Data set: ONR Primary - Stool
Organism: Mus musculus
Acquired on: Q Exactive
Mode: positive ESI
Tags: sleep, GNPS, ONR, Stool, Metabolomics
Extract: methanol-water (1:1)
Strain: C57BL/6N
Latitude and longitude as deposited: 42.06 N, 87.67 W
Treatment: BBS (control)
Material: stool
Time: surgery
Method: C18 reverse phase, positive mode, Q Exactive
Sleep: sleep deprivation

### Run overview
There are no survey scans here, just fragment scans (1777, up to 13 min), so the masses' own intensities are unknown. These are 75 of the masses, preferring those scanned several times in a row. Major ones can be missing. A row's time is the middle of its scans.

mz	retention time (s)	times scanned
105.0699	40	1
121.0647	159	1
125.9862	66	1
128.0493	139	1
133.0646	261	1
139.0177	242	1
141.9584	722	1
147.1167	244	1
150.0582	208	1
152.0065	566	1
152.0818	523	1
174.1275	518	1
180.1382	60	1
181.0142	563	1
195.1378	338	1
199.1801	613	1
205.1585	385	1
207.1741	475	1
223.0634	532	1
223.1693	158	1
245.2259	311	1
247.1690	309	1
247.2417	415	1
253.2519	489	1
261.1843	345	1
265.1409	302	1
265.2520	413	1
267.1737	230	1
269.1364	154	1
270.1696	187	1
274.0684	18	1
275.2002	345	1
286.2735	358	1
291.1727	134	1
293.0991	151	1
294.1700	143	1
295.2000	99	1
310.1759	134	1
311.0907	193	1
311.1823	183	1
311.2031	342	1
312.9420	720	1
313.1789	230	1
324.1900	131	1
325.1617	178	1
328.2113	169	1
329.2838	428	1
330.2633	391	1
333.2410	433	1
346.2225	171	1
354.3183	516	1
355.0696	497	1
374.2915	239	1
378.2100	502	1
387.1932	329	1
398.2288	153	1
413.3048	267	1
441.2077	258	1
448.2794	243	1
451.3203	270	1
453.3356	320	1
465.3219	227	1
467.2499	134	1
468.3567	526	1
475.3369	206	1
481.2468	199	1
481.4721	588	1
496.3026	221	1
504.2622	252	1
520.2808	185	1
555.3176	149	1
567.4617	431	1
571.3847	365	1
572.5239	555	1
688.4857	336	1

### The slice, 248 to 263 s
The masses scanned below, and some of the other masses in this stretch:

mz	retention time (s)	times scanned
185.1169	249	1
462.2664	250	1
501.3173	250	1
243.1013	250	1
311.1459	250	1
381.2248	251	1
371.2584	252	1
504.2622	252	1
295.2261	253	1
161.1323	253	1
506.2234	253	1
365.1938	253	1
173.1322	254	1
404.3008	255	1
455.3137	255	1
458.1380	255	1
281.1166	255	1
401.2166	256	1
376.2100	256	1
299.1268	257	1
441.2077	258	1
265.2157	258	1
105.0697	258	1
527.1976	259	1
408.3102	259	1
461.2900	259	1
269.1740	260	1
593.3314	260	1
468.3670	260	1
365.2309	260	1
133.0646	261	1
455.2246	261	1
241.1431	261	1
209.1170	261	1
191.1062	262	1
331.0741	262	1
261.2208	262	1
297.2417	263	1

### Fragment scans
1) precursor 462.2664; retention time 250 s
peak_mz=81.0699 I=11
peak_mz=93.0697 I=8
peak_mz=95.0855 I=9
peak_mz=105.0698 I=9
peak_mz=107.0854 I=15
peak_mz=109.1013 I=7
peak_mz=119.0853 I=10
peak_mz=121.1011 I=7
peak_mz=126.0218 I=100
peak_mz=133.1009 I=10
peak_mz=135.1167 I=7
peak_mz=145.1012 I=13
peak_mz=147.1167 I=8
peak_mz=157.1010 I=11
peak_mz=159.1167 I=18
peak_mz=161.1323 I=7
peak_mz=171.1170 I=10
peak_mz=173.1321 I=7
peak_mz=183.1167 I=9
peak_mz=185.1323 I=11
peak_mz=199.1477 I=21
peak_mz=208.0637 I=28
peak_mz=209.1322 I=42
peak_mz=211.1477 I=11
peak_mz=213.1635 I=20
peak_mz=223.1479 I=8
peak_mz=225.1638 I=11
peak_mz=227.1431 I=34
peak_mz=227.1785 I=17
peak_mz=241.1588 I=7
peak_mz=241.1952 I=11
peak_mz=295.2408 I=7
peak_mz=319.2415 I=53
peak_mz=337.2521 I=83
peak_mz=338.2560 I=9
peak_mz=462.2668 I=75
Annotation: Best ion formula, uncertain: C26H40NO4S+. Estimated probability 0.64.
Peak formulas, by exact mass:
  462.2668: C26H40NO4S+ precursor
  337.2521: C24H33O+ (loss of C2H7NO3S)
  319.2415: C24H31+
  295.2408: C22H31+ (loss of C4H9NO4S)
  241.1952: C18H25+
  241.1588: C17H21O+
  227.1785: C17H23+
  227.1431: C16H19O+
  225.1638: C17H21+
  223.1479: C17H19+
  213.1635: C16H21+
  211.1477: C16H19+
  209.1322: C16H17+
  208.0637: C7H14NO4S+
  199.1477: C15H19+
  185.1323: C14H17+
  183.1167: C14H15+
  173.1321: C13H17+
  171.1170: C13H15+
  161.1323: C12H17+
  159.1167: C12H15+
  157.1010: C12H13+
  147.1167: C11H15+
  145.1012: C11H13+
  135.1167: C10H15+
  133.1009: C10H13+
  126.0218: C2H8NO3S+
  121.1011: C9H13+
  119.0853: C9H11+
  109.1013: C8H13+
  107.0854: C8H11+
  105.0698: C8H9+
  95.0855: C7H11+
  93.0697: C7H9+
  81.0699: C6H9+

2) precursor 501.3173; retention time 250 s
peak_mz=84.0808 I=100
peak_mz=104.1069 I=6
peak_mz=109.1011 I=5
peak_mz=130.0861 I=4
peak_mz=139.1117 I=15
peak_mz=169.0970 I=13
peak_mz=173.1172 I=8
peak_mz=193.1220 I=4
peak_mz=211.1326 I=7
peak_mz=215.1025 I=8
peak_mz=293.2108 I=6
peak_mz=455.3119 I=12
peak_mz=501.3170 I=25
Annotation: Losses from the precursor: CH2O2 to 455.3119. Tentative formulas, best first: C25H45N2O8+ 0.78; C26H41N6O4+ 0.09. The first would be C25H44N2O8 as [M+H]+. Assuming C25H45N2O8+: peaks explained: 455.3119 C24H43N2O6+, 293.2108 C18H29O3+, 215.1025 C9H15N2O4+, 211.1326 C12H19O3+, 193.1220 C12H17O2+, 173.1172 C9H17O3+, 169.0970 C8H13N2O2+, 139.1117 C9H15O+, 130.0861 C6H12NO2+, 109.1011 C8H13+, 104.1069 C5H14NO+, 84.0808 C5H10N+.

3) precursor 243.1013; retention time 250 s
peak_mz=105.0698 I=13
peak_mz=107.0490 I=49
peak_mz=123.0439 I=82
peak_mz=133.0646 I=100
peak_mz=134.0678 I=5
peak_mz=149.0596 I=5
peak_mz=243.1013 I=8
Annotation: Equol, C15H14O3, [M+H]+, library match (level 2). SMILES Oc1ccc(C2COc3cc(O)ccc3C2)cc1 Regioisomers cannot be ruled out by MS2. Belongs to Isoflavonoids.
Peak formulas, by exact mass:
  243.1013: C15H15O3+ precursor
  149.0596: C9H9O2+ (loss of C6H6O)
  133.0646: C9H9O+ (loss of C6H6O2)
  123.0439: C7H7O2+ (loss of C8H8O)
  107.0490: C7H7O+ hydroxybenzyl
  105.0698: C8H9+ (loss of C7H6O3)

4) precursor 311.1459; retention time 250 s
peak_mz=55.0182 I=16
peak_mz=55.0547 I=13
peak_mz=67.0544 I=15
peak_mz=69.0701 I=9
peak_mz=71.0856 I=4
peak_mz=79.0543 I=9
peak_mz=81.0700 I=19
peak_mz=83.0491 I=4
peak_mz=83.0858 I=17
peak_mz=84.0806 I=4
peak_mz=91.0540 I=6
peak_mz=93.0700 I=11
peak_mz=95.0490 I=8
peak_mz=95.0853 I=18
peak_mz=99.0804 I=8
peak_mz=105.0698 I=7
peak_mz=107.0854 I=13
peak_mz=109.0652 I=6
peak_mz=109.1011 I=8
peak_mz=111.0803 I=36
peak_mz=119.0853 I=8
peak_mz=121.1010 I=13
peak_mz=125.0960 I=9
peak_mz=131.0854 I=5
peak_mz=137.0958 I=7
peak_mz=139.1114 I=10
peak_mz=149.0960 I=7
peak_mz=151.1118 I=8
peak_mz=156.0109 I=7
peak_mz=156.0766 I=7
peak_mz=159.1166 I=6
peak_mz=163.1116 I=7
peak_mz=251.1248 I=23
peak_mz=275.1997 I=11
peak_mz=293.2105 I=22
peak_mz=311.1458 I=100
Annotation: Losses from the precursor: C2H4O2 to 251.1248. Low-mass fragments fit 159.1166 C12H15+, 156.0766 C6H10N3O2+, 151.1118 C10H15O+, 149.0960 C10H13O+, 139.1114 C9H15O+, 137.0958 C9H13O+, 131.0854 C10H11+, 125.0960 C8H13O+, 121.1010 C9H13+, 119.0853 C9H11+, 111.0803 C7H11O+, 109.1011 C8H13+, 109.0652 C7H9O+, 107.0854 C8H11+, 105.0698 C8H9+, 99.0804 C6H11O+, 95.0853 C7H11+, 95.0490 C6H7O+, 93.0700 C7H9+, 91.0540 C7H7+, 84.0806 C5H10N+, 83.0858 C6H11+, 83.0491 C5H7O+, 81.0700 C6H9+, 79.0543 C6H7+, 71.0856 C5H11+, 69.0701 C5H9+, 67.0544 C5H7+, 55.0547 C4H7+, 55.0182 C3H3O+. Commonly read as 91.0540 (benzyl or tropylium), though other structures fit.

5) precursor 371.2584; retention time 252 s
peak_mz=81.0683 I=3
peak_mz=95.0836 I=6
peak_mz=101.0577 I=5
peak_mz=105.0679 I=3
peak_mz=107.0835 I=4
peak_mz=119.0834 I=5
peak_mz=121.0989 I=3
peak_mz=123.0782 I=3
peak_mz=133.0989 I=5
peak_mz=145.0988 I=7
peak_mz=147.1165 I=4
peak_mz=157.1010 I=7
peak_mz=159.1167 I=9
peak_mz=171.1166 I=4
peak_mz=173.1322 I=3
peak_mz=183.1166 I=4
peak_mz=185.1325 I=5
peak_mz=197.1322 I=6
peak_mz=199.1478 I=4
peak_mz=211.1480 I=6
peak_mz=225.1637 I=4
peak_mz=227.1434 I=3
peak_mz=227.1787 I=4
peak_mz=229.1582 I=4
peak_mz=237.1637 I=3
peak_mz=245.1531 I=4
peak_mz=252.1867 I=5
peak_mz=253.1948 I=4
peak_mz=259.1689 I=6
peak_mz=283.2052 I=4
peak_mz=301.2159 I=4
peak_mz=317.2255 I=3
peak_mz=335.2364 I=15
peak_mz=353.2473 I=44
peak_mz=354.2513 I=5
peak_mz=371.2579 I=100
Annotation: Composition C24H35O3+; not identified further. Estimated probability 1.00. Class: Steroids and steroid derivatives.
Peak formulas, by exact mass:
  371.2579: C24H35O3+ precursor
  353.2473: C24H33O2+ (loss of H2O)
  335.2364: C24H31O+ (loss of 2 H2O)
  317.2255: C24H29+ (loss of 3 H2O)
  301.2159: C20H29O2+ (loss of C4H6O)
  283.2052: C20H27O+ (loss of C4H8O2)
  259.1689: C17H23O2+ (loss of C7H12O)
  253.1948: C19H25+ (loss of C5H10O3)
  252.1867: C19H24+•
  245.1531: C16H21O2+ (loss of C8H14O)
  237.1637: C18H21+ (loss of C6H14O3)
  229.1582: C16H21O+ (loss of C8H14O2)
  227.1787: C17H23+ (loss of C7H12O3)
  227.1434: C16H19O+ (loss of C8H16O2)
  225.1637: C17H21+ (loss of C7H14O3)
  211.1480: C16H19+ (loss of C8H16O3)
  199.1478: C15H19+ (loss of C9H16O3)
  197.1322: C15H17+ (loss of C9H18O3)
  185.1325: C14H17+ (loss of C10H18O3)
  183.1166: C14H15+ (loss of C10H20O3)
  173.1322: C13H17+ (loss of C11H18O3)
  171.1166: C13H15+
  159.1167: C12H15+
  157.1010: C12H13+
  147.1165: C11H15+

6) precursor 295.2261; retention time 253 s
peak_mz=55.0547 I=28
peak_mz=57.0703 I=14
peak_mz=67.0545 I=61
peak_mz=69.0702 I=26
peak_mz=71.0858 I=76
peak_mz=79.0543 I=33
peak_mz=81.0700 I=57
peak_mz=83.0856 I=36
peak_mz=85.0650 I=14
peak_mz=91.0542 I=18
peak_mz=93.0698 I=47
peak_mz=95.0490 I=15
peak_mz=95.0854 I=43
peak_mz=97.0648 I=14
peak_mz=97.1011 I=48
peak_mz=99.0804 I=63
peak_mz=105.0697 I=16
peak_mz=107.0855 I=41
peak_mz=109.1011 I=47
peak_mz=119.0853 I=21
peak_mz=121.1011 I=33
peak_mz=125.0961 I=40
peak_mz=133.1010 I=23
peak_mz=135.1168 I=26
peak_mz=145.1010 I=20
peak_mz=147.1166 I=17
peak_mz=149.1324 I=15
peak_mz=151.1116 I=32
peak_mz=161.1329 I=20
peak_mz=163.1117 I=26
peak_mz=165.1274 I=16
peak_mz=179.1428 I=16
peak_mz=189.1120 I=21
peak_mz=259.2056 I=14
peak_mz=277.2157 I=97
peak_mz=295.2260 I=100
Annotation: Composition C18H31O3+; not identified further. Estimated probability 1.00.
Peak formulas, by exact mass:
  295.2260: C18H31O3+ precursor
  277.2157: C18H29O2+ (loss of H2O)
  259.2056: C18H27O+ (loss of 2 H2O)
  179.1428: C12H19O+ (loss of C6H12O2)
  165.1274: C11H17O+ (loss of C7H14O2)
  163.1117: C11H15O+ (loss of C7H16O2)
  161.1329: C12H17+ (loss of C6H14O3)
  151.1116: C10H15O+ (loss of C8H16O2)
  149.1324: C11H17+ (loss of C7H14O3)
  147.1166: C11H15+ (loss of C7H16O3)
  145.1010: C11H13+
  135.1168: C10H15+ (loss of C8H16O3)
  133.1010: C10H13+ (loss of C8H18O3)
  125.0961: C8H13O+ (loss of C10H18O2)
  121.1011: C9H13+ (loss of C9H18O3)
  119.0853: C9H11+ (loss of C9H20O3)
  109.1011: C8H13+ (loss of C10H18O3)
  107.0855: C8H11+ (loss of C10H20O3)
  105.0697: C8H9+ (loss of C10H22O3)
  99.0804: C6H11O+ (loss of C12H20O2)
  97.1011: C7H13+ (loss of C11H18O3)
  97.0648: C6H9O+ (loss of C12H22O2)
  95.0854: C7H11+
  95.0490: C6H7O+
  93.0698: C7H9+
  91.0542: C7H7+
  85.0650: C5H9O+
  83.0856: C6H11+
  81.0700: C6H9+
  79.0543: C6H7+
  71.0858: C5H11+
  69.0702: C5H9+
  67.0545: C5H7+
  57.0703: C4H9+
  55.0547: C4H7+

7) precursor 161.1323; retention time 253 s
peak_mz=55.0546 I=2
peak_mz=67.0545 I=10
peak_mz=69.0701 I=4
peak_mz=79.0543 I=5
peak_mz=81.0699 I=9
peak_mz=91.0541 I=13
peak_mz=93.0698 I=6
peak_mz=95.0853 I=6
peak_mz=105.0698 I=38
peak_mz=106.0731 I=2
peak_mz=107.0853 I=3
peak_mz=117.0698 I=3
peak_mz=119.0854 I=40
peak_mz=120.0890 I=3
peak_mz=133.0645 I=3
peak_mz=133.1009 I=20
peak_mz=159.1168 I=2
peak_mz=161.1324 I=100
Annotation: Composition C12H17+; not identified further. Estimated probability 0.99.
Peak formulas, by exact mass:
  161.1324: C12H17+ precursor
  133.1009: C10H13+ (loss of C2H4)
  119.0854: C9H11+ (loss of C3H6)
  117.0698: C9H9+ (loss of C3H8)
  107.0853: C8H11+ (loss of C4H6)
  105.0698: C8H9+ (loss of C4H8)
  95.0853: C7H11+ (loss of C5H6)
  93.0698: C7H9+ (loss of C5H8)
  91.0541: C7H7+ (loss of C5H10)
  81.0699: C6H9+ (loss of C6H8)
  79.0543: C6H7+ (loss of C6H10)
  69.0701: C5H9+ (loss of C7H8)
  67.0545: C5H7+ (loss of C7H10)
  55.0546: C4H7+ (loss of C8H10)

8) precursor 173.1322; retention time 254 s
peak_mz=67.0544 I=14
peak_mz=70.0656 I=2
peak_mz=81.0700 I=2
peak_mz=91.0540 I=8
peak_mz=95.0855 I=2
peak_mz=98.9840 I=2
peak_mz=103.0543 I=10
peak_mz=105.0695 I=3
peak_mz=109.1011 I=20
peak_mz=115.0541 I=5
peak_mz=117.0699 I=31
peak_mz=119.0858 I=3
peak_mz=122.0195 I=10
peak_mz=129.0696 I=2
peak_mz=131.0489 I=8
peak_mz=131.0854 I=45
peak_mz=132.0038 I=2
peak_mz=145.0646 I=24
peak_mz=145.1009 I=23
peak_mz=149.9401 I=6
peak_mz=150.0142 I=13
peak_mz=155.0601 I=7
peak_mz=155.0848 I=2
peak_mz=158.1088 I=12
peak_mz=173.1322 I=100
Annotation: Composition C13H17+; not identified further. Estimated probability 0.99.
Peak formulas, by exact mass:
  173.1322: C13H17+ precursor
  158.1088: C12H14+•
  145.1009: C11H13+ (loss of C2H4)
  131.0854: C10H11+ (loss of C3H6)
  129.0696: C10H9+ (loss of C3H8)
  119.0858: C9H11+ (loss of C4H6)
  117.0699: C9H9+ (loss of C4H8)
  115.0541: C9H7+ (loss of C4H10)
  109.1011: C8H13+ (loss of C5H4)
  105.0695: C8H9+ (loss of C5H8)
  103.0543: C8H7+ (loss of C5H10)
  95.0855: C7H11+ (loss of C6H6)
  91.0540: C7H7+ (loss of C6H10)
  81.0700: C6H9+ (loss of C7H8)
  67.0544: C5H7+ (loss of C8H10)

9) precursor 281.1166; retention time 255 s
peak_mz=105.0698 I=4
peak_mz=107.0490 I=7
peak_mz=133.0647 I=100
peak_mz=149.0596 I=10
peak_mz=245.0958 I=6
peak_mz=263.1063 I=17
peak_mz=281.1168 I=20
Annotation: Composition C18H17O3+; not identified further. Estimated probability 0.98. Class: Furanoid lignans.
Peak formulas, by exact mass:
  281.1168: C18H17O3+ precursor
  263.1063: C18H15O2+ (loss of H2O)
  245.0958: C18H13O+ (loss of 2 H2O)
  149.0596: C9H9O2+ (loss of C9H8O)
  133.0647: C9H9O+ (loss of C9H8O2)
  107.0490: C7H7O+ (loss of C11H10O2)
  105.0698: C8H9+ (loss of C10H8O3)

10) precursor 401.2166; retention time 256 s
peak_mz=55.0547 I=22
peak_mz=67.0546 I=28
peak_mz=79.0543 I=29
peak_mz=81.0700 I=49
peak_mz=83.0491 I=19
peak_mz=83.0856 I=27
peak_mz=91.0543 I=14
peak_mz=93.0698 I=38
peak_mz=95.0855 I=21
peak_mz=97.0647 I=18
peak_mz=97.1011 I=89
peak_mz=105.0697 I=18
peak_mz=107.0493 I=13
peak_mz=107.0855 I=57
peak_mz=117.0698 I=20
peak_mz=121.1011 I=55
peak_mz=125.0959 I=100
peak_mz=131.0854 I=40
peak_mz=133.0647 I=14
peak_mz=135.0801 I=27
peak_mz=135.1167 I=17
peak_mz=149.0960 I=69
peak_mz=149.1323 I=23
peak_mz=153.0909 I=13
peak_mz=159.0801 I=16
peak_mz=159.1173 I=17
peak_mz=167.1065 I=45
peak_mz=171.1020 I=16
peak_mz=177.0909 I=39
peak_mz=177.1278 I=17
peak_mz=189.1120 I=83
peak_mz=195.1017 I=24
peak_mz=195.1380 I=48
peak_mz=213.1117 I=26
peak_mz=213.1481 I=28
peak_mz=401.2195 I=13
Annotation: Likely formula C20H32O8 ([M+H]+, ion C20H33O8+). Estimated probability 0.91.
Peak formulas, by exact mass:
  401.2195: C20H33O8+ precursor
  213.1481: C12H21O3+ (loss of C8H12O5)
  213.1117: C11H17O4+ (loss of C9H16O4)
  195.1380: C12H19O2+
  195.1017: C11H15O3+
  189.1120: C9H17O4+
  177.1278: C12H17O+
  177.0909: C11H13O2+
  171.1020: C9H15O3+
  167.1065: C10H15O2+
  159.1173: C12H15+
  159.0801: C11H11O+
  153.0909: C9H13O2+
  149.1323: C11H17+
  149.0960: C10H13O+
  135.1167: C10H15+
  135.0801: C9H11O+
  133.0647: C9H9O+
  131.0854: C10H11+
  125.0959: C8H13O+
  121.1011: C9H13+
  117.0698: C9H9+
  107.0855: C8H11+
  107.0493: C7H7O+
  105.0697: C8H9+
  97.1011: C7H13+
  97.0647: C6H9O+
  95.0855: C7H11+
  93.0698: C7H9+
  91.0543: C7H7+
  83.0856: C6H11+
  83.0491: C5H7O+
  81.0700: C6H9+
  79.0543: C6H7+
  67.0546: C5H7+
  55.0547: C4H7+

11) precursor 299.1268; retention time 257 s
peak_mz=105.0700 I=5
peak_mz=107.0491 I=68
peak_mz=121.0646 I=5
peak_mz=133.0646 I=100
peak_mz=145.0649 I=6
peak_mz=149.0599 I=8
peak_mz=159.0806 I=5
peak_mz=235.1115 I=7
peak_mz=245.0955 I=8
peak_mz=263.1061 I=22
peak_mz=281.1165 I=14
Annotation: Neutral formula C18H18O4 ([M+H]+); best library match Enterolactone, SMILES O=C1OCC(Cc2cccc(O)c2)C1Cc1cccc(O)c1. Stereochemistry is not determined. Belongs to Furanoid lignans.
Peak formulas, by exact mass:
  281.1165: C18H17O3+ (loss of H2O)
  263.1061: C18H15O2+ (loss of 2 H2O)
  245.0955: C18H13O+ (loss of 3 H2O)
  235.1115: C17H15O+ (loss of CH2O2 + H2O)
  159.0806: C11H11O+ (loss of C7H8O3)
  149.0599: C9H9O2+ (loss of C9H10O2)
  145.0649: C10H9O+ (loss of C8H10O3)
  133.0646: C9H9O+ (loss of C9H10O3)
  121.0646: C8H9O+ (loss of C10H10O3)
  107.0491: C7H7O+ (loss of C11H12O3)
  105.0700: C8H9+ (loss of C10H10O4)

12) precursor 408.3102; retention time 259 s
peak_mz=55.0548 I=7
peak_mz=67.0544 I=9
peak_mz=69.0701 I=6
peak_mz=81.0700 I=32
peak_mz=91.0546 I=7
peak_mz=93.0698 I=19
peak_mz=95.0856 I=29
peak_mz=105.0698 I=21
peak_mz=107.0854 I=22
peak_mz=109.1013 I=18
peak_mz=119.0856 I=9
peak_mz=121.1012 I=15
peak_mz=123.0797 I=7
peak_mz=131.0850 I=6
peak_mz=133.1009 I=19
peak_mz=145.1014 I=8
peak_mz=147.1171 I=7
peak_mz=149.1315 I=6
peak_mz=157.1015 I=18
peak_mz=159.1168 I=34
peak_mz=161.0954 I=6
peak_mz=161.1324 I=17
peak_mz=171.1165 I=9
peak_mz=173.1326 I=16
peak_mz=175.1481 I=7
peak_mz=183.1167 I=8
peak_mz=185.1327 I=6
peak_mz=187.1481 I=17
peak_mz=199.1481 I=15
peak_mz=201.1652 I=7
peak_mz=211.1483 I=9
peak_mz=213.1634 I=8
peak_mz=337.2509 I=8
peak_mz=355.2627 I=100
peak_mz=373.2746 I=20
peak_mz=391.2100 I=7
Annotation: Composition C24H42NO4+; not identified further. Estimated probability 1.00. Class: Steroids and steroid derivatives.
Ranked candidates for C24H38O4 [M+NH4]+:
  Apocholic acid, CC(CCC(=O)O)C1CCC2=C3CCC4CC(O)CCC4(C)C3CC(O)C21C 0.37
  7alpha-hydroxy-3-oxo-5beta-cholan-24-oate, CC(CCC(=O)O)C1CCC2C3C(O)CC4CC(=O)CCC4(C)C3CCC12C 0.07
  something else 0.56
Peak formulas, by exact mass:
  373.2746: C24H37O3+ (loss of H2O + NH3)
  355.2627: C24H35O2+ (loss of 2 H2O + NH3)
  213.1634: C16H21+
  211.1483: C16H19+
  199.1481: C15H19+
  187.1481: C14H19+
  185.1327: C14H17+
  183.1167: C14H15+
  175.1481: C13H19+
  173.1326: C13H17+
  171.1165: C13H15+
  161.1324: C12H17+
  161.0954: C11H13O+
  159.1168: C12H15+
  157.1015: C12H13+
  149.1315: C11H17+
  147.1171: C11H15+
  145.1014: C11H13+
  133.1009: C10H13+
  131.0850: C10H11+
  123.0797: C8H11O+
  121.1012: C9H13+
  119.0856: C9H11+
  109.1013: C8H13+
  107.0854: C8H11+
  105.0698: C8H9+
  95.0856: C7H11+
  93.0698: C7H9+
  91.0546: C7H7+
  81.0700: C6H9+
  69.0701: C5H9+
  67.0544: C5H7+
  55.0548: C4H7+

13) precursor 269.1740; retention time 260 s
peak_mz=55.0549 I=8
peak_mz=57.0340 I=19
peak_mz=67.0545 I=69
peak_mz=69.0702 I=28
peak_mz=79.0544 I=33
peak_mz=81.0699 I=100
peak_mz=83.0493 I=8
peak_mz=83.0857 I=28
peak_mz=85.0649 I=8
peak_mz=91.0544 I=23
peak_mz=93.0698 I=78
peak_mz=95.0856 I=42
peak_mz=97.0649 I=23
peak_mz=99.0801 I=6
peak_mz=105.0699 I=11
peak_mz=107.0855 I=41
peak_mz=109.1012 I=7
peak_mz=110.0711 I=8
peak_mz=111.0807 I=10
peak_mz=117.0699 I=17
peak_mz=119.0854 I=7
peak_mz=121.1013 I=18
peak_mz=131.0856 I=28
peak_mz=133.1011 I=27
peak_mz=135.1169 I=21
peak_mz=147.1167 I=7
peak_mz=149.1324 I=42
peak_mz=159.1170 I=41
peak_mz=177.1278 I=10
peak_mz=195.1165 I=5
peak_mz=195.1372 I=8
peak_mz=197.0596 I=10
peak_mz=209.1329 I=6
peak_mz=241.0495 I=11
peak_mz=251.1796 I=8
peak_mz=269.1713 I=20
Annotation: Composition C15H25O4+; not identified further. Estimated probability 1.00.
Peak formulas, by exact mass:
  195.1372: C12H19O2+ (loss of C3H6O2)
  177.1278: C12H17O+ (loss of C3H8O3)
  159.1170: C12H15+
  149.1324: C11H17+ (loss of C4H8O4)
  147.1167: C11H15+ (loss of C4H10O4)
  135.1169: C10H15+ (loss of C5H10O4)
  133.1011: C10H13+ (loss of C5H12O4)
  131.0856: C10H11+
  121.1013: C9H13+ (loss of C6H12O4)
  119.0854: C9H11+ (loss of C6H14O4)
  117.0699: C9H9+
  111.0807: C7H11O+ (loss of C8H14O3)
  109.1012: C8H13+ (loss of C7H12O4)
  107.0855: C8H11+ (loss of C7H14O4)
  105.0699: C8H9+ (loss of C7H16O4)
  99.0801: C6H11O+ (loss of C9H14O3)
  97.0649: C6H9O+ (loss of C9H16O3)
  95.0856: C7H11+ (loss of C8H14O4)
  93.0698: C7H9+ (loss of C8H16O4)
  91.0544: C7H7+ (loss of C8H18O4)
  85.0649: C5H9O+ (loss of C10H16O3)
  83.0857: C6H11+ (loss of C9H14O4)
  83.0493: C5H7O+ (loss of C10H18O3)
  81.0699: C6H9+ (loss of C9H16O4)
  79.0544: C6H7+ (loss of C9H18O4)
  69.0702: C5H9+
  67.0545: C5H7+
  57.0340: C3H5O+
  55.0549: C4H7+

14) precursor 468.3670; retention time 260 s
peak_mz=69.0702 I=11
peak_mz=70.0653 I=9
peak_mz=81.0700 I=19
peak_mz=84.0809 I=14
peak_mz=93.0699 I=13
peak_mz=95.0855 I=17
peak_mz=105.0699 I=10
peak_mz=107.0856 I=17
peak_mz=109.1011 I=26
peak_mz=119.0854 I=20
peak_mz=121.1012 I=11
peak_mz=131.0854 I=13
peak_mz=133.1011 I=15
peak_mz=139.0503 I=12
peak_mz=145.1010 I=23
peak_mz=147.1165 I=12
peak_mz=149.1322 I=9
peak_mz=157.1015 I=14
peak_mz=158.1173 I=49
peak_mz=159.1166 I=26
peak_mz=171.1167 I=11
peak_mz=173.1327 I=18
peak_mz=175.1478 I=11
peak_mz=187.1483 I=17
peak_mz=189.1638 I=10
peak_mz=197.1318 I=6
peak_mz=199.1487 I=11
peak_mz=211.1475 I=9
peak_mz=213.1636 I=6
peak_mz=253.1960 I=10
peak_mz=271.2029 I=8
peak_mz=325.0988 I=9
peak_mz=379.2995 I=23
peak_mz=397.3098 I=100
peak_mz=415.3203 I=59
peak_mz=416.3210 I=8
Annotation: Composition C27H50NO5+; not identified further. Estimated probability 1.00. Class: Steroids and steroid derivatives.
Peak formulas, by exact mass:
  415.3203: C27H43O3+ (loss of 2 H2O + NH3)
  397.3098: C27H41O2+
  379.2995: C27H39O+
  253.1960: C19H25+
  213.1636: C16H21+
  211.1475: C16H19+
  199.1487: C15H19+
  197.1318: C15H17+
  189.1638: C14H21+
  187.1483: C14H19+
  175.1478: C13H19+
  173.1327: C13H17+
  171.1167: C13H15+
  159.1166: C12H15+
  158.1173: C8H16NO2+
  157.1015: C12H13+
  149.1322: C11H17+
  147.1165: C11H15+
  145.1010: C11H13+
  133.1011: C10H13+
  131.0854: C10H11+
  121.1012: C9H13+
  119.0854: C9H11+
  109.1011: C8H13+
  107.0856: C8H11+
  105.0699: C8H9+
  95.0855: C7H11+
  93.0699: C7H9+
  81.0700: C6H9+
  69.0702: C5H9+

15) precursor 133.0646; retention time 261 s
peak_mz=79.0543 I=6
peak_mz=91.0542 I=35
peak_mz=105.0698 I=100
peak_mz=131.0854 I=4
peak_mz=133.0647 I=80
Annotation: Composition C9H9O+; not identified further. Estimated probability 1.00.
Peak formulas, by exact mass:
  133.0647: C9H9O+ precursor
  105.0698: C8H9+ (loss of CO)
  91.0542: C7H7+ (loss of C2H2O)
  79.0543: C6H7+ (loss of C3H2O)

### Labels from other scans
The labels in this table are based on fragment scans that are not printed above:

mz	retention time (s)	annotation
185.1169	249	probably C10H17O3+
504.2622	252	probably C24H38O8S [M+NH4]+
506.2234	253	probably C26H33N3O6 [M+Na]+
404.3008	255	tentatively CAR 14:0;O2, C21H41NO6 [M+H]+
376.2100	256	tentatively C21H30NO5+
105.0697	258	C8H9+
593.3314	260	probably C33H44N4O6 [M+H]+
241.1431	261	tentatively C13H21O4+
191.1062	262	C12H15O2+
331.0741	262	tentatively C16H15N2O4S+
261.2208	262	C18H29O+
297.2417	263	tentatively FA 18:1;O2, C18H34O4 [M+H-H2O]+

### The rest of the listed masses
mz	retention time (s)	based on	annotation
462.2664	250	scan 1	tentatively C26H40NO4S+
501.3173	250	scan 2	unknown
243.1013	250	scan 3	putatively Equol, C15H14O3 [M+H]+
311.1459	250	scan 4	unknown
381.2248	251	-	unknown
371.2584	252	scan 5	C24H35O3+
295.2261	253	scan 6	C18H31O3+
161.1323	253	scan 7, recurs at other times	C12H17+ (perhaps background, or a peak's tail)
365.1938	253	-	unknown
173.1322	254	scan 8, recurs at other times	C13H17+ (perhaps background, or a peak's tail)
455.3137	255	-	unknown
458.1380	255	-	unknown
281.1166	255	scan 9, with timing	probably [M+H-H2O]+ of the molecule that gives 299.1268 (putatively Enterolactone)
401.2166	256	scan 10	probably C20H32O8 [M+H]+
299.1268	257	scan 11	putatively Enterolactone, C18H18O4 [M+H]+
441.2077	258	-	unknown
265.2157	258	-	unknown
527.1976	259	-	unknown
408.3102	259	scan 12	C24H42NO4+
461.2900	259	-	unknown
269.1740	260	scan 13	C15H25O4+
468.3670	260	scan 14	C27H50NO5+
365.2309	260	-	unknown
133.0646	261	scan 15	C9H9O+
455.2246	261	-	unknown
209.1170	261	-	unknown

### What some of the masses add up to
- At 257 s, 2 masses probably come from one molecule, putatively Enterolactone (C18H18O4): 299.1268 [M+H]+ and 281.1166 [M+H-H2O]+.